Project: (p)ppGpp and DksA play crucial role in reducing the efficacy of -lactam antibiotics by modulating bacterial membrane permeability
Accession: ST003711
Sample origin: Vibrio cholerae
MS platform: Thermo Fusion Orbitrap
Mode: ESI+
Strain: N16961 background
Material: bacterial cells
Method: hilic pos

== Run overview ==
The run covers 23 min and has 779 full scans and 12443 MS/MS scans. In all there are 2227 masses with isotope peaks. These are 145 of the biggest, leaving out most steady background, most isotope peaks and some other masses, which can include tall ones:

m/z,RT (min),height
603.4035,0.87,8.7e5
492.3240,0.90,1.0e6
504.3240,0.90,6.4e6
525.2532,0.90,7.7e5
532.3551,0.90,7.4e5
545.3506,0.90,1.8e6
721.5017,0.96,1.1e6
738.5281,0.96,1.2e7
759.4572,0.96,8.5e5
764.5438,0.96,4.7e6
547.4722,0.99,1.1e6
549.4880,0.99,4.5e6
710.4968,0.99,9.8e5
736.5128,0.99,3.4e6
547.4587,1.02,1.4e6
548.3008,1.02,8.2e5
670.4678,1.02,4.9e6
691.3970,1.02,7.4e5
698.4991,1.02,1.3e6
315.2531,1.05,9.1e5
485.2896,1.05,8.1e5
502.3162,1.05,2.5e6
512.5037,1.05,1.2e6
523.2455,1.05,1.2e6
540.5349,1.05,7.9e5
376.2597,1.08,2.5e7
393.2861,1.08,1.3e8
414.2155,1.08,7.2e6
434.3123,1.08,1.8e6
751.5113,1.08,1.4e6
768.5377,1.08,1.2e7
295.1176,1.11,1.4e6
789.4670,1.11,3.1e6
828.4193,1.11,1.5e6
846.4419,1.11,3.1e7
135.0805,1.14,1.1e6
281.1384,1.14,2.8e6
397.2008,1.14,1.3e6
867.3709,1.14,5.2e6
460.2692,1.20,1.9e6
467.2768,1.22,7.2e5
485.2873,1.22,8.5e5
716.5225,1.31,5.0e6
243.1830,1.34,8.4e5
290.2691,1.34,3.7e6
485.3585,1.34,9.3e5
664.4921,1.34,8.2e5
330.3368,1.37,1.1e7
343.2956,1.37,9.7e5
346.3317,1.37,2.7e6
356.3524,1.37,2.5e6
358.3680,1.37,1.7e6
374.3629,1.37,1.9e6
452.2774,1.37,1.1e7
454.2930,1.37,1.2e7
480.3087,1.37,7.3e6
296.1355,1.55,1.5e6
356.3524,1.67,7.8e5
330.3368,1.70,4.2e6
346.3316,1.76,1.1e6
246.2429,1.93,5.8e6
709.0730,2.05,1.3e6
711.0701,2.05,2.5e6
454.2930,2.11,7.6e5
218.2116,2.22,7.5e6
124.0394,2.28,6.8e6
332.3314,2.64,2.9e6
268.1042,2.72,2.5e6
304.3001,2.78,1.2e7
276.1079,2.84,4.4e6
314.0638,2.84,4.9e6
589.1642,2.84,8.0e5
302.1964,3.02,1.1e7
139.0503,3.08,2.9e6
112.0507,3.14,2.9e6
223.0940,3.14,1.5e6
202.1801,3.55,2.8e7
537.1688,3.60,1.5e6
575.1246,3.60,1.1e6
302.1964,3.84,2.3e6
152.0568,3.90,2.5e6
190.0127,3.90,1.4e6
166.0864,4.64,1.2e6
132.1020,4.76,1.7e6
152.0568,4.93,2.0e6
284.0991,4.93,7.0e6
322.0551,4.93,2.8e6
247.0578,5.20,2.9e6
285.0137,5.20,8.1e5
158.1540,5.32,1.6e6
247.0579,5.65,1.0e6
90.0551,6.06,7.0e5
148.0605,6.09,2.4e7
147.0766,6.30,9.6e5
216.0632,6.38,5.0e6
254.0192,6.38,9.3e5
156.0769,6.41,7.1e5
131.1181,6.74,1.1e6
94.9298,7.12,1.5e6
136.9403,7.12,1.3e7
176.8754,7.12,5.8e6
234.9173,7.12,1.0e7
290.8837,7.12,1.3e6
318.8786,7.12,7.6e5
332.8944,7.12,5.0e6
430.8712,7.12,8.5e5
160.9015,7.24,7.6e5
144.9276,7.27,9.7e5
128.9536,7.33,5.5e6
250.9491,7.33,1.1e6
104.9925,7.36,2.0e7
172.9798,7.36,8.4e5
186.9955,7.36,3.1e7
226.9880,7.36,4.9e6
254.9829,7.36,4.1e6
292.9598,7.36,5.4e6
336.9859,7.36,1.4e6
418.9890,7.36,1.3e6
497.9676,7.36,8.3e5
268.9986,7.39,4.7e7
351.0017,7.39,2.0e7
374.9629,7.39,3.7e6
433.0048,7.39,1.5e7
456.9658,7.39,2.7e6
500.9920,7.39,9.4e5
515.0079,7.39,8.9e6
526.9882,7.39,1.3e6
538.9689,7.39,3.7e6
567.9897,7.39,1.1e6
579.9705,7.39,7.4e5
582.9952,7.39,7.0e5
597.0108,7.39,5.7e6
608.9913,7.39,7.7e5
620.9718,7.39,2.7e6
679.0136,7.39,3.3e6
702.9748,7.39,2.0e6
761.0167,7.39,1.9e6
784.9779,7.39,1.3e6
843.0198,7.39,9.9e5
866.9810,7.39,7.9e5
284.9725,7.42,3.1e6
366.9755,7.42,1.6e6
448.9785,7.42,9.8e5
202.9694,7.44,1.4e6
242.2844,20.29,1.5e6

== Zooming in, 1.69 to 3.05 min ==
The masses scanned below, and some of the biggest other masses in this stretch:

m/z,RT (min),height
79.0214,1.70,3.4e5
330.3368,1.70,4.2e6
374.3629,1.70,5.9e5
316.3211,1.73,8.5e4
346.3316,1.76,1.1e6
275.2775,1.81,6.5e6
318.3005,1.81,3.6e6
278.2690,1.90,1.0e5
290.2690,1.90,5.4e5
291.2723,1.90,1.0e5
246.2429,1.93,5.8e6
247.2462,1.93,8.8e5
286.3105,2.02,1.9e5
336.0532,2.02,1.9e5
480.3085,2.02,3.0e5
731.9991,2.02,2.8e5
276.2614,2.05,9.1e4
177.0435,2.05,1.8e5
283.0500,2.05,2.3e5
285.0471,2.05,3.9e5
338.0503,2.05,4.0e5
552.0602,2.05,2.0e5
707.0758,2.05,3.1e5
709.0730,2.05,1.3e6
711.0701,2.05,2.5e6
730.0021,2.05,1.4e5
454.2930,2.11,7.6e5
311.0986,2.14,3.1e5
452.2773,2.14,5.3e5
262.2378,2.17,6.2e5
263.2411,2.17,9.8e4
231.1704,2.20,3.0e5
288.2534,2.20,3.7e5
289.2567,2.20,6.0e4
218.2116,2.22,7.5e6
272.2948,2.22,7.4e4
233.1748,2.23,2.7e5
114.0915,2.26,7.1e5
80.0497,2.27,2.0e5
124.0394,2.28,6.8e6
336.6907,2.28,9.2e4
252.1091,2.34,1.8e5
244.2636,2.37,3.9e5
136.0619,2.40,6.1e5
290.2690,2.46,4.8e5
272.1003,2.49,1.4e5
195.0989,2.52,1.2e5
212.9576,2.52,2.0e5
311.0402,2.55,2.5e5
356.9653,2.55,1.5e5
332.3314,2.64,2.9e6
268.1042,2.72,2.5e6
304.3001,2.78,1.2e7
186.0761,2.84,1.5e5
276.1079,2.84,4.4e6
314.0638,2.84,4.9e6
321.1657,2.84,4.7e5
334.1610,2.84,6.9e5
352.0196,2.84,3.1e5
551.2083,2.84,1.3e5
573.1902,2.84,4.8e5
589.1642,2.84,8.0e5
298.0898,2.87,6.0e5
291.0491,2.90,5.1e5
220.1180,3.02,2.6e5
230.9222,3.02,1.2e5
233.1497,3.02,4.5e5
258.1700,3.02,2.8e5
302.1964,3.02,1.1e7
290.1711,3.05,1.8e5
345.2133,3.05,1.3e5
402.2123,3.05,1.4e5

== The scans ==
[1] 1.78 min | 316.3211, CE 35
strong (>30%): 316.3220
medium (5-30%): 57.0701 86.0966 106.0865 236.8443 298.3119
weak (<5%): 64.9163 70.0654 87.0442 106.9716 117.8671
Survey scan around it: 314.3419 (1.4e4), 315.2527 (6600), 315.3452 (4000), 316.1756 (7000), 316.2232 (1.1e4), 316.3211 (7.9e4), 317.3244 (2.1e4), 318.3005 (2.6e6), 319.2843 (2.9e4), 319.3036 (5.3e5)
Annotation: Ion formula C19H42NO2+; adduct and structure open. (p = 0.99).
Peak assignments: 316.3220 C19H42NO2+ precursor | 298.3119 C19H40NO+ (loss of H2O) | 87.0442 C4H7O2+ | 57.0701 C4H9+

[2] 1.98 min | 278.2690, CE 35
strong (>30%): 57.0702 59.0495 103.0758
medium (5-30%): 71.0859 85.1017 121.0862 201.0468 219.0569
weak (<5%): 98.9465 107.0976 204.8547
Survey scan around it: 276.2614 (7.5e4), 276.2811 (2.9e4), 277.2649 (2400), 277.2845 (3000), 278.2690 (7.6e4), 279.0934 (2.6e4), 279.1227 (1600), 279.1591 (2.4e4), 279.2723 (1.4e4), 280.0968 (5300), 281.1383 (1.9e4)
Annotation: Tentatively 1-[2-(2-methoxyethoxy)ethoxy]decane, CCCCCCCCCCOCCOCCOC or a related isomer (C15H32O3, [M+NH4]+). (p = 0.52). Likely class: Organooxygen compounds.
Peak assignments: 121.0862 C5H13O3+ (loss of C10H23N) | 103.0758 C5H11O2+ | 85.1017 C6H13+ | 71.0859 C5H11+ | 59.0495 C3H7O+ | 57.0702 C4H9+

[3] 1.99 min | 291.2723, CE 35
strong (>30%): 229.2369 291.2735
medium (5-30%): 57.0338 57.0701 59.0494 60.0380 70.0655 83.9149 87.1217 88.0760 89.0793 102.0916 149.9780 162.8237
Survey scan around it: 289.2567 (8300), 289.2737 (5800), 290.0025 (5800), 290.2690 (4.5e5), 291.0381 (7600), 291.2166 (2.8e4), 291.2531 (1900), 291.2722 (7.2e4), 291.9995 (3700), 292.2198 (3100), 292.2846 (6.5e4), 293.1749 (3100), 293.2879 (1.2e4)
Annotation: Ion formula C16H36NO3+; adduct and structure open. What was isolated is the M+1 isotope of that ion.

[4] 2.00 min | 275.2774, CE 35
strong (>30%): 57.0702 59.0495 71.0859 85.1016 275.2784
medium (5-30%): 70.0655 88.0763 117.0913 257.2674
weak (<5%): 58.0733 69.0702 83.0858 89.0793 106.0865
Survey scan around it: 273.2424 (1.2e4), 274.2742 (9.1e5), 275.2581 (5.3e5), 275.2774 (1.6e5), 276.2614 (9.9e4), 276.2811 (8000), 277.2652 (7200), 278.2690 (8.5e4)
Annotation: Ion formula C16H36NO2+; adduct and structure open. What was isolated is the M+1 isotope of that ion. (p = 0.92) The spectrum may be mixed.

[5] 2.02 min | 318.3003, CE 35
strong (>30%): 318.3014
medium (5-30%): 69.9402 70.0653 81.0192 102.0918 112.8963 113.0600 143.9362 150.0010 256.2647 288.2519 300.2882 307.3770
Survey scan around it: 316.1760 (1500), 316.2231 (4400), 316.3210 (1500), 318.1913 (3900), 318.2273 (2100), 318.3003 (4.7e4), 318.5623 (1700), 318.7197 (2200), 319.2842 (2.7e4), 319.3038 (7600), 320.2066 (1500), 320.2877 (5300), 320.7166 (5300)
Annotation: Ion formula C18H40NO3+; adduct and structure open.

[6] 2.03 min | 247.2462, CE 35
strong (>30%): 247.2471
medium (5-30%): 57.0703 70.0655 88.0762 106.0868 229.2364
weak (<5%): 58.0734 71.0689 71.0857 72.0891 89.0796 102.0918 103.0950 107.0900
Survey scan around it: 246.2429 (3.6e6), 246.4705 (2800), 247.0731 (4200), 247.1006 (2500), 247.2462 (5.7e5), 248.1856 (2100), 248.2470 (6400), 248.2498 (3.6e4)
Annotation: Ion formula C14H32NO2+; adduct and structure open. What was isolated is the M+1 isotope of that ion. (p = 0.91)

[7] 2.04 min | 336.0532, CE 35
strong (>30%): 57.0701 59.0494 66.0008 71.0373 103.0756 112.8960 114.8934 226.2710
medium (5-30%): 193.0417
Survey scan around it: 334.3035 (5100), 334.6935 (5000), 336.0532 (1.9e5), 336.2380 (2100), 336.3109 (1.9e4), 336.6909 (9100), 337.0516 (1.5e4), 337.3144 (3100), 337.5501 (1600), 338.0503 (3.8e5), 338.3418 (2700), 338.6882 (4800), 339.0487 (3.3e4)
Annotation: Best ion formula, uncertain: C11H15KN5O3S+. Another ion of the same compound would help confirm this. (p = 0.69).
Peak assignments: 193.0417 C7H7N5S+• | 103.0756 C5H11O2+ | 59.0494 C3H7O+ | 57.0701 C4H9+

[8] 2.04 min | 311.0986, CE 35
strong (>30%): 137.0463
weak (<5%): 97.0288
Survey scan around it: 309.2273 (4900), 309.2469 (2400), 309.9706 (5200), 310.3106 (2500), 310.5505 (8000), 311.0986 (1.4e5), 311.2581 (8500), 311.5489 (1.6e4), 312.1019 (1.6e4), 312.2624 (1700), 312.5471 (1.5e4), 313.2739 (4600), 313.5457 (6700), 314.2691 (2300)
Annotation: Best ion formula, uncertain: C12H15N4O6+. (p = 0.87).
Peak assignments: 137.0463 C5H5N4O+ (loss of C7H10O5)
Candidates for C12H14N4O6 [M+H]+, with the chance of each: CC(=O)OCC1OC(n2cnc3c(=O)[nH]cnc32)C(O)C1O 16% | other 84%

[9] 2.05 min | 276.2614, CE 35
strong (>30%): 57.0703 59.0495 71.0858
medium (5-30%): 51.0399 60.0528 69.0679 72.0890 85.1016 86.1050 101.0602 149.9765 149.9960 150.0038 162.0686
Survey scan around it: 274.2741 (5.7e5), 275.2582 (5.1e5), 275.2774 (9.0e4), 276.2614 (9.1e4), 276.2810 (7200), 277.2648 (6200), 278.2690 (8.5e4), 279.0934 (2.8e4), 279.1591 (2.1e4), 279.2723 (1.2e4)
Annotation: Likely formula C16H34O3 ([M+H]+, ion C16H35O3+). What was isolated is the M+1 isotope of that ion. (p = 0.91)

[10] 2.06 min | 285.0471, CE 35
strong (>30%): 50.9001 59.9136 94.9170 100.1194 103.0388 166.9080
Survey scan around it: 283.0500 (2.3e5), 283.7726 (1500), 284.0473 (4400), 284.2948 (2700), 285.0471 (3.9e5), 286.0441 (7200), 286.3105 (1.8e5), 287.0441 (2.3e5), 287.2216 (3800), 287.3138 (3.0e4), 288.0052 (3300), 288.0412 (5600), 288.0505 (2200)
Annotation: Reads as inorganic or metal-containing ion. (p = 0.65)

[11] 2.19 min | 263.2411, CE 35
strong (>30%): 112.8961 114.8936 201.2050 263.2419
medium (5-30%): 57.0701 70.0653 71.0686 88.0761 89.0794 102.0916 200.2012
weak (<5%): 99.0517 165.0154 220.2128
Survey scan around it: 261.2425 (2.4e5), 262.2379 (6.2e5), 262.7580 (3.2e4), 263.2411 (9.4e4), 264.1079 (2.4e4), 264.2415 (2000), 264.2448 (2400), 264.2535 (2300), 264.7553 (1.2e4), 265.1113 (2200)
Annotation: Ion formula C14H32NO3+; adduct and structure open. What was isolated is the M+1 isotope of that ion.

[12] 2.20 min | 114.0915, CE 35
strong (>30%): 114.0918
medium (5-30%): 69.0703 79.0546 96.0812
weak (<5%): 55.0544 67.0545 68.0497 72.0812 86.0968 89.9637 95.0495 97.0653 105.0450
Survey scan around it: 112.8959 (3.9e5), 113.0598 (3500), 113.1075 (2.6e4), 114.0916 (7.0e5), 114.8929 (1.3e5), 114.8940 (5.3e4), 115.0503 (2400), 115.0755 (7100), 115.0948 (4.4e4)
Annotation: Ion formula C6H12NO+; adduct and structure open. (p = 1.00).
Peak assignments: 114.0918 C6H12NO+ precursor | 97.0653 C6H9O+ (loss of NH3) | 96.0812 C6H10N+ (loss of H2O) | 86.0968 C5H12N+ (loss of CO) | 79.0546 C6H7+ (loss of H2O + NH3) | 72.0812 C4H10N+ (loss of C2H2O) | 69.0703 C5H9+ (loss of CH3NO) | 68.0497 C4H6N+ (loss of C2H6O) | 67.0545 C5H7+ (loss of CH5NO) | 55.0544 C4H7+ (loss of C2H5NO)

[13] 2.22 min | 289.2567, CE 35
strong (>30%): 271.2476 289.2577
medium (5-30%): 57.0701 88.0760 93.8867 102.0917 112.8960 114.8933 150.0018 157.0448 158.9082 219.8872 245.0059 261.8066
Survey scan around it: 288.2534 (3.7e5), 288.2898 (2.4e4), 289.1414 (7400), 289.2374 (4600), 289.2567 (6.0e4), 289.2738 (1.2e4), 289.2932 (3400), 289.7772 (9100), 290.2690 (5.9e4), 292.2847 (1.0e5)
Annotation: Ion formula C16H34NO3+; adduct and structure open. What was isolated is the M+1 isotope of that ion.

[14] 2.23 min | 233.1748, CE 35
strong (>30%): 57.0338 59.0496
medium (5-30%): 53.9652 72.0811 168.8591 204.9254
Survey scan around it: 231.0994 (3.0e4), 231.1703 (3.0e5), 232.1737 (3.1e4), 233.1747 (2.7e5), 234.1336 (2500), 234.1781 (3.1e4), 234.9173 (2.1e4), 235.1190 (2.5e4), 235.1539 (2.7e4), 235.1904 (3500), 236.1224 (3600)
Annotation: Ion formula C12H25O4+; adduct and structure open. (p = 0.90).
Peak assignments: 59.0496 C3H7O+ (loss of C9H18O3) | 57.0338 C3H5O+ (loss of C9H20O3)
Candidates, with the chance of each: Tetrapropylene glycol, CC(O)COC(C)COC(C)COC(C)CO as [M+H-H2O]+ 4% | CC(O)COC(C)COCC(C)OCC(C)O as [M+H-H2O]+ 3% | CC=COCC(C)OCC(C)OCC(C)O as [M+H]+ 3% | other 90%

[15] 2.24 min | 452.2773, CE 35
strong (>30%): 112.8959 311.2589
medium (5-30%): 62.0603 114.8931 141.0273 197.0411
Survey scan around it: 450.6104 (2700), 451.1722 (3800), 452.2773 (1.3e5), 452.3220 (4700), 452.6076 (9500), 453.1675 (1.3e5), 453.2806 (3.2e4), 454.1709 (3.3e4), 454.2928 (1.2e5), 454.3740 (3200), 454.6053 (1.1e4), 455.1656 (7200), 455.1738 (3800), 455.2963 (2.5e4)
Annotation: Level 3: LPE 16:1 | C21H42NO7P | [M+H]+. The chain is known only by its carbons and double bonds.
Peak assignments: 311.2589 C19H35O3+ (loss of C2H8NO4P) | 62.0603 C2H8NO+

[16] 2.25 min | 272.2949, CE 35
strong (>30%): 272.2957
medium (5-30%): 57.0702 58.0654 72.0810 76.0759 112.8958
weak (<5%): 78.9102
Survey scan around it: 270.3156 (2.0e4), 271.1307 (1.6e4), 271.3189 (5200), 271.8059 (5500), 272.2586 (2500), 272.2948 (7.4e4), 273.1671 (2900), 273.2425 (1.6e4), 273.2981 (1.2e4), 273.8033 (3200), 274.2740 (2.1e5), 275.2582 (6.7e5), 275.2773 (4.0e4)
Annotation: Ion formula C17H38NO+; adduct and structure open. (p = 0.98).
Peak assignments: 272.2957 C17H38NO+ precursor | 76.0759 C3H10NO+ (loss of C14H28) | 72.0810 C4H10N+ | 58.0654 C3H8N+ | 57.0702 C4H9+
Candidates for C17H37NO [M+H]+, with the chance of each: 9-(dibutylamino)nonan-1-ol, CCCCN(CCCC)CCCCCCCCCO 14% | 2-[methyl(tetradecyl)amino]ethanol, CCCCCCCCCCCCCCN(C)CCO 5% | other 81%

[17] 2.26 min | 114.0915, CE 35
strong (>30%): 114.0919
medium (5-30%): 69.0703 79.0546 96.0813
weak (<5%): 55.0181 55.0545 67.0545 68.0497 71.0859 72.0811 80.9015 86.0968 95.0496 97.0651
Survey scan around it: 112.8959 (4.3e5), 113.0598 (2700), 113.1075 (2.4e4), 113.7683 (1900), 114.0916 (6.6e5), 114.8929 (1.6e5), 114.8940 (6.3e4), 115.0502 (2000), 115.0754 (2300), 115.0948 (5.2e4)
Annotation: Ion formula C6H12NO+; adduct and structure open. (p = 1.00).
Peak assignments: 114.0919 C6H12NO+ precursor | 97.0651 C6H9O+ (loss of NH3) | 96.0813 C6H10N+ (loss of H2O) | 86.0968 C5H12N+ (loss of CO) | 79.0546 C6H7+ (loss of H2O + NH3) | 72.0811 C4H10N+ (loss of C2H2O) | 71.0859 C5H11+ (loss of HNCO) | 69.0703 C5H9+ (loss of CH3NO) | 68.0497 C4H6N+ (loss of C2H6O) | 67.0545 C5H7+ (loss of CH5NO) | 55.0545 C4H7+ (loss of C2H5NO) | 55.0181 C3H3O+ (loss of C3H9N)

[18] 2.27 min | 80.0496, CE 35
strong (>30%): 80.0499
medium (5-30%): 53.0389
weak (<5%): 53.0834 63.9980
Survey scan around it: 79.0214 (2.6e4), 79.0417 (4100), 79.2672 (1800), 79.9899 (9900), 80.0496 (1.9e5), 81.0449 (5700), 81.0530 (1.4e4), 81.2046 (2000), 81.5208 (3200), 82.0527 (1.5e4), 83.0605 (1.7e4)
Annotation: Ion formula C5H6N+; adduct and structure open. Possibly formed in the source. (p = 0.98).
Peak assignments: 80.0499 C5H6N+ precursor | 53.0389 C4H5+ (loss of HCN)

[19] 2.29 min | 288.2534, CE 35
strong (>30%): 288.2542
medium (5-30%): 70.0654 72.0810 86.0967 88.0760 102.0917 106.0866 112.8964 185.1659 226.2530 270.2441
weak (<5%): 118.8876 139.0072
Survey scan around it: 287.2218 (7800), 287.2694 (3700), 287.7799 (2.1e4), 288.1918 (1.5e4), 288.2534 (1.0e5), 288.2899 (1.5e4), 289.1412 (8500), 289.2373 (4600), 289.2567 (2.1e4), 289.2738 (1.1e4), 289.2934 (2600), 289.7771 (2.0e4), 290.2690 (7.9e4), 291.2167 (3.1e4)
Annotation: Ion formula C16H34NO3+; adduct and structure open. (p = 0.99).
Peak assignments: 288.2542 C16H34NO3+ precursor | 270.2441 C16H32NO2+ (loss of H2O) | 226.2530 C15H32N+ (loss of CH2O3) | 106.0866 C4H12NO2+ (loss of C12H22O) | 102.0917 C5H12NO+ (loss of C11H22O2) | 88.0760 C4H10NO+ | 86.0967 C5H12N+ | 72.0810 C4H10N+ | 70.0654 C4H8N+

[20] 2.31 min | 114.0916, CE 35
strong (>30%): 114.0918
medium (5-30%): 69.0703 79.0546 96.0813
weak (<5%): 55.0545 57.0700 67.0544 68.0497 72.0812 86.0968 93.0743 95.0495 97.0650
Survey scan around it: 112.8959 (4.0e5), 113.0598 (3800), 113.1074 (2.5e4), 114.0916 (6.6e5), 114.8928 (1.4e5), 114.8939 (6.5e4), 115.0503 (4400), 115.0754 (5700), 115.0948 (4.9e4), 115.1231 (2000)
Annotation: Ion formula C6H12NO+; adduct and structure open. (p = 1.00).
Peak assignments: 114.0918 C6H12NO+ precursor | 97.0650 C6H9O+ (loss of NH3) | 96.0813 C6H10N+ (loss of H2O) | 86.0968 C5H12N+ (loss of CO) | 79.0546 C6H7+ (loss of H2O + NH3) | 72.0812 C4H10N+ (loss of C2H2O) | 69.0703 C5H9+ (loss of CH3NO) | 68.0497 C4H6N+ (loss of C2H6O) | 67.0544 C5H7+ (loss of CH5NO) | 57.0700 C4H9+ (loss of C2H3NO) | 55.0545 C4H7+ (loss of C2H5NO)

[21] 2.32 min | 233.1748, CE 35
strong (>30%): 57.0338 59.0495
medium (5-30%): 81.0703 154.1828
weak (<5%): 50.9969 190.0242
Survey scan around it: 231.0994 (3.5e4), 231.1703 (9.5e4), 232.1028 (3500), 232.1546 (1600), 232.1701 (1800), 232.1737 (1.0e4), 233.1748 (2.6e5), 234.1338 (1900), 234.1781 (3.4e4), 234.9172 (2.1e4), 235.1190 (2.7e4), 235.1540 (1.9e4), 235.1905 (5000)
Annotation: Ion formula C12H25O4+; adduct and structure open. (p = 0.98).
Peak assignments: 81.0703 C6H9+ | 59.0495 C3H7O+ (loss of C9H18O3) | 57.0338 C3H5O+ (loss of C9H20O3)
Candidates, with the chance of each: C=CCOCC(C)OCC(C)OCC(C)O as [M+H]+ 5% | Tetrapropylene glycol, CC(O)COC(C)COC(C)COC(C)CO as [M+H-H2O]+ 5% | other 90%

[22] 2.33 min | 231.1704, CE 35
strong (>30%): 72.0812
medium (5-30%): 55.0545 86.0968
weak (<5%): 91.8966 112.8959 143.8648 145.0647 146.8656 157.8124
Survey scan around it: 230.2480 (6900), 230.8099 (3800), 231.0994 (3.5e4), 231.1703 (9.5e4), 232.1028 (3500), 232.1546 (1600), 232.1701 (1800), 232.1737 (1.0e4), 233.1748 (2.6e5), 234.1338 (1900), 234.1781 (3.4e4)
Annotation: Likely formula C11H22N2O3 ([M+H]+, ion C11H23N2O3+). (p = 0.99). Likely class: Carboxylic acids and derivatives.
Peak assignments: 86.0968 C5H12N+ (loss of C6H11NO3) | 72.0812 C4H10N+ (loss of C7H13NO3) | 55.0545 C4H7+ (loss of C7H16N2O3)
Candidates for C11H22N2O3 [M+H]+, with the chance of each: Valylleucine, CC(C)CC(NC(=O)C(N)C(C)C)C(=O)O 8% | ValylIsoleucine, CCC(C)C(NC(=O)C(N)C(C)C)C(=O)O 5% | other 87%

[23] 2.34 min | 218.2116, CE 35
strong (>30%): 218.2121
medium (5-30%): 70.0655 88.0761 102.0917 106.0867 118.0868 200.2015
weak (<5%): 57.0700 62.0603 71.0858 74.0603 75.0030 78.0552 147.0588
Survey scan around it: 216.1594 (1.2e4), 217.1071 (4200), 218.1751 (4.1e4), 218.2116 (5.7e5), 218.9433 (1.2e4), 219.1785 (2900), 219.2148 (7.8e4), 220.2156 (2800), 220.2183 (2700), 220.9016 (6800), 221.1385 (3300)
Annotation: Ion formula C12H28NO2+; adduct and structure open. (p = 1.00). Likely class: Organonitrogen compounds.
Peak assignments: 218.2121 C12H28NO2+ precursor | 200.2015 C12H26NO+ (loss of H2O) | 118.0868 C5H12NO2+ (loss of C7H16) | 106.0867 C4H12NO2+ (loss of C8H16) | 102.0917 C5H12NO+ (loss of C7H16O) | 88.0761 C4H10NO+ (loss of C8H18O) | 78.0552 C2H8NO2+ (loss of C10H20) | 74.0603 C3H8NO+ (loss of C9H20O) | 71.0858 C5H11+ (loss of C7H17NO2) | 70.0655 C4H8N+ | 62.0603 C2H8NO+ (loss of C10H20O) | 57.0700 C4H9+ (loss of C8H19NO2)

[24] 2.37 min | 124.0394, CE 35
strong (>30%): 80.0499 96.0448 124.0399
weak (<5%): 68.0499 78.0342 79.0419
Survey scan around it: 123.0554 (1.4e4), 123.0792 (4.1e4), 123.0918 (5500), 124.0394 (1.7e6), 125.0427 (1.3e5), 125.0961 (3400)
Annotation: Level 2: nicotinic acid | C6H5NO2 | [M+H]+ | O=C(O)c1cccnc1 The spectrum does not separate it from Isonicotinic acid (O=C(O)c1ccncc1). Compound class: Organoheterocyclic compounds > Pyridines and derivatives.
Peak assignments: 124.0399 C6H6NO2+ precursor | 96.0448 C5H6NO+ (loss of CO) | 80.0499 C5H6N+ (loss of CO2) | 78.0342 C5H4N+ (loss of CH2O2) | 68.0499 C4H6N+ (loss of C2O2)

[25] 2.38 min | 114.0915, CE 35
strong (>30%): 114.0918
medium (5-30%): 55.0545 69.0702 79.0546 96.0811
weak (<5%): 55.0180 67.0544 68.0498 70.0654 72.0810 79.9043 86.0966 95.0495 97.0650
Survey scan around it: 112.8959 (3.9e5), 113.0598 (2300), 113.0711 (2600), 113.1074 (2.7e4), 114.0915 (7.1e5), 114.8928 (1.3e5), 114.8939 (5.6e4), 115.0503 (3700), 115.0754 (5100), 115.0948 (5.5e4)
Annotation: Ion formula C6H12NO+; adduct and structure open. (p = 1.00).
Peak assignments: 114.0918 C6H12NO+ precursor | 97.0650 C6H9O+ (loss of NH3) | 96.0811 C6H10N+ (loss of H2O) | 86.0966 C5H12N+ (loss of CO) | 79.0546 C6H7+ (loss of H2O + NH3) | 72.0810 C4H10N+ (loss of C2H2O) | 70.0654 C4H8N+ (loss of C2H4O) | 69.0702 C5H9+ (loss of CH3NO) | 68.0498 C4H6N+ (loss of C2H6O) | 67.0544 C5H7+ (loss of CH5NO) | 55.0545 C4H7+ (loss of C2H5NO) | 55.0180 C3H3O+ (loss of C3H9N)

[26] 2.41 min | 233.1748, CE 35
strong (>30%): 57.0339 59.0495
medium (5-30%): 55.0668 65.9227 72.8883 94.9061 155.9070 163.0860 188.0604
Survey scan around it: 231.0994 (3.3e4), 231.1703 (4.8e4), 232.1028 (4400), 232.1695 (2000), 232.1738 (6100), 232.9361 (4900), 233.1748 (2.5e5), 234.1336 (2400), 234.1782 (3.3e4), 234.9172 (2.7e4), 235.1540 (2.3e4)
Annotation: Ion formula C12H25O4+; adduct and structure open. (p = 0.91).
Peak assignments: 59.0495 C3H7O+ (loss of C9H18O3) | 57.0339 C3H5O+ (loss of C9H20O3)
Candidates, with the chance of each: Tetrapropylene glycol, CC(O)COC(C)COC(C)COC(C)CO as [M+H-H2O]+ 5% | CC=COC(C)COCC(C)OCC(C)O as [M+H]+ (in silico) 3% | 3-[3-(3-prop-2-enoxypropoxy)propoxy]propan-1-ol, C=CCOCCCOCCCOCCCO as [M+H]+ 3% | other 89%

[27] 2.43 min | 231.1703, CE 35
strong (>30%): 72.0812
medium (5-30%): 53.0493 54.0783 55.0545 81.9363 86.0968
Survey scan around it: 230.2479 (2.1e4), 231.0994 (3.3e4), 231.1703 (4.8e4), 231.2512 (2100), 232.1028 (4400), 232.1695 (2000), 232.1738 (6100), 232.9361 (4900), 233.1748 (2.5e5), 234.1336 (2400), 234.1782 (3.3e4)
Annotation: Likely formula C11H22N2O3 ([M+H]+, ion C11H23N2O3+). (p = 0.98). Likely class: Carboxylic acids and derivatives.
Peak assignments: 86.0968 C5H12N+ (loss of C6H11NO3) | 72.0812 C4H10N+ (loss of C7H13NO3) | 55.0545 C4H7+ (loss of C7H16N2O3)
Candidates for C11H22N2O3 [M+H]+, with the chance of each: Valylleucine, CC(C)CC(NC(=O)C(N)C(C)C)C(=O)O 8% | ValylIsoleucine, CCC(C)C(NC(=O)C(N)C(C)C)C(=O)O 5% | other 87%

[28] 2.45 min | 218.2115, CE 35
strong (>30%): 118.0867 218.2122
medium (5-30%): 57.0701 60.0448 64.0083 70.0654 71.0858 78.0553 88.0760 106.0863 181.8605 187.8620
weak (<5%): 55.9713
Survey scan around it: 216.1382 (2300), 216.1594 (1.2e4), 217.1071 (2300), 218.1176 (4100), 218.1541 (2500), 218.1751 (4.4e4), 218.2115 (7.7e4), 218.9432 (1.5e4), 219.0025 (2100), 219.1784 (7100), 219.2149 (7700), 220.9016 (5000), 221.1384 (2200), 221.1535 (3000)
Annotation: Ion formula C12H28NO2+; adduct and structure open. (p = 0.98).
Peak assignments: 218.2122 C12H28NO2+ precursor | 118.0867 C5H12NO2+ (loss of C7H16) | 106.0863 C4H12NO2+ (loss of C8H16) | 88.0760 C4H10NO+ (loss of C8H18O) | 78.0553 C2H8NO2+ (loss of C10H20) | 71.0858 C5H11+ (loss of C7H17NO2) | 70.0654 C4H8N+ | 60.0448 C2H6NO+ (loss of C10H22O) | 57.0701 C4H9+ (loss of C8H19NO2)

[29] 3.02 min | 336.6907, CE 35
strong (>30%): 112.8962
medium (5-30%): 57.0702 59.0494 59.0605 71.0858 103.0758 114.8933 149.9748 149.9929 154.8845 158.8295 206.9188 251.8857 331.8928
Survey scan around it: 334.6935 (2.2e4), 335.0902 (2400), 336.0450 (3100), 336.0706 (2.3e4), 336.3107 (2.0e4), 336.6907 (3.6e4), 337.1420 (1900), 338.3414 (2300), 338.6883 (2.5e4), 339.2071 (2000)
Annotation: Reads as inorganic or metal-containing ion. (p = 0.80) The spectrum may be mixed.

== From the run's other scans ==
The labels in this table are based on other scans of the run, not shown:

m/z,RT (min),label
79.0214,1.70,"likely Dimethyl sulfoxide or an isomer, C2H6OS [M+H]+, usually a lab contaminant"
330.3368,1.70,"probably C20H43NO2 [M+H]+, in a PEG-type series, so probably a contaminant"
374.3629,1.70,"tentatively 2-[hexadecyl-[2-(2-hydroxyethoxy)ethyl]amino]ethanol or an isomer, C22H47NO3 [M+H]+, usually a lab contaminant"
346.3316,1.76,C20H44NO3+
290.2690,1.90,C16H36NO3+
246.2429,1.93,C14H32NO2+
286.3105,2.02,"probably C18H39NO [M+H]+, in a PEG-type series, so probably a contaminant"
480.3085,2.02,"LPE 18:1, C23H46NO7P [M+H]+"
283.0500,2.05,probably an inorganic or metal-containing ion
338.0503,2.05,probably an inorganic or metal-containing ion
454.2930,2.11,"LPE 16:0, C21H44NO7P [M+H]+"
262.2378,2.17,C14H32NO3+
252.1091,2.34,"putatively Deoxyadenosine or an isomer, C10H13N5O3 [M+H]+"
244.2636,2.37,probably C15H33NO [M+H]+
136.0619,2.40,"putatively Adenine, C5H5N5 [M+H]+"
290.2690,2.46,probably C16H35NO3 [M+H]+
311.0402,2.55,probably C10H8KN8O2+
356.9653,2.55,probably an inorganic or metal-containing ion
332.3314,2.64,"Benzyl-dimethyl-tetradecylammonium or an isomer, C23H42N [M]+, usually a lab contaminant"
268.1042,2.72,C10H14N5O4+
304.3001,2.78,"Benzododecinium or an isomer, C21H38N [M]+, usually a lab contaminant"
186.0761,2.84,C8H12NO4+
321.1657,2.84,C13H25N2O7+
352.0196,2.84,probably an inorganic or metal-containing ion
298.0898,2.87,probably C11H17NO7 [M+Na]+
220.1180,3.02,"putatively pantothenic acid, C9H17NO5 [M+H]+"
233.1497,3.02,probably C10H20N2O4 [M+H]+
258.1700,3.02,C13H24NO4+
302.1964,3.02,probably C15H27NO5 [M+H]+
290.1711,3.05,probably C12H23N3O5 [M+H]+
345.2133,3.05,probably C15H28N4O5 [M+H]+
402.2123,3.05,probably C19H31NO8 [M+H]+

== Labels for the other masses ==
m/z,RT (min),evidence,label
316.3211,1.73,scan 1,C19H42NO2+
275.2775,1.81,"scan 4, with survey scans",probably an isotope peak of 274.2742
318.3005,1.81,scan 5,probably C18H40NO3+
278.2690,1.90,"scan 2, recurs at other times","tentatively 1-[2-(2-methoxyethoxy)ethoxy]decane or an isomer, C15H32O3 [M+NH4]+, usually a lab contaminant (perhaps background, or a peak's tail)"
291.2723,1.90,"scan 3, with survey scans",probably an isotope peak of 290.2690
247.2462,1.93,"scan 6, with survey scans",probably an isotope peak of 246.2429
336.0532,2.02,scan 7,tentatively C11H15KN5O3S+
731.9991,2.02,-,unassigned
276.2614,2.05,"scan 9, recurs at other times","perhaps an isotope peak of C16H35O3+ (perhaps background, or a peak's tail)"
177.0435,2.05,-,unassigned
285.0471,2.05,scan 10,probably an inorganic or metal-containing ion
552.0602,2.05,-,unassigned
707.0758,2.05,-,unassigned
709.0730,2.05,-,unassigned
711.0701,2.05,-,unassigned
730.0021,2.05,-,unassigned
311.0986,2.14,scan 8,tentatively C12H15N4O6+
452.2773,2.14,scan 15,"LPE 16:1, C21H42NO7P [M+H]+"
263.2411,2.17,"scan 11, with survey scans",probably an isotope peak of 262.2378
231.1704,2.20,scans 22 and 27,probably C11H22N2O3 [M+H]+
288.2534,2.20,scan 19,C16H34NO3+
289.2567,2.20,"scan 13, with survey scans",probably an isotope peak of 288.2534
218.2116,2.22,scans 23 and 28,C12H28NO2+
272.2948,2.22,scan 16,C17H38NO+
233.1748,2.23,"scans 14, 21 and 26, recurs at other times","C12H25O4+ (perhaps background, or a peak's tail)"
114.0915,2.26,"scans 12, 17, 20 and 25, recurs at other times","C6H12NO+ (perhaps background, or a peak's tail)"
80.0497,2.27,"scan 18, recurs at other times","C5H6N+ (perhaps background, or a peak's tail)"
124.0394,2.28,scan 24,"putatively nicotinic acid or an isomer, C6H5NO2 [M+H]+"
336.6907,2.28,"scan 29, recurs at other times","probably an inorganic or metal-containing ion (perhaps background, or a peak's tail)"
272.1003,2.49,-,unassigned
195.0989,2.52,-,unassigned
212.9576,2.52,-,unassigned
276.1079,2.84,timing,probably [M+H]+ of the molecule that gives 298.0898 (C11H17NO7)
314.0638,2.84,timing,probably [M+K]+ of the molecule that gives 298.0898 (C11H17NO7)
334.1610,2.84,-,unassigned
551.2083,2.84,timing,probably [2M+H]+ of the molecule that gives 298.0898 (C11H17NO7)
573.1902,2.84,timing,probably [2M+Na]+ of the molecule that gives 298.0898 (C11H17NO7)
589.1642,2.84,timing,probably [2M+K]+ of the molecule that gives 298.0898 (C11H17NO7)
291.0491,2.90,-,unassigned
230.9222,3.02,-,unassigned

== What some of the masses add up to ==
- At 2.87 min, 6 masses probably come from one molecule, C11H17NO7: 298.0898 [M+Na]+, 276.1079 [M+H]+, 314.0638 [M+K]+, 551.2083 [2M+H]+, 573.1902 [2M+Na]+ and 589.1642 [2M+K]+.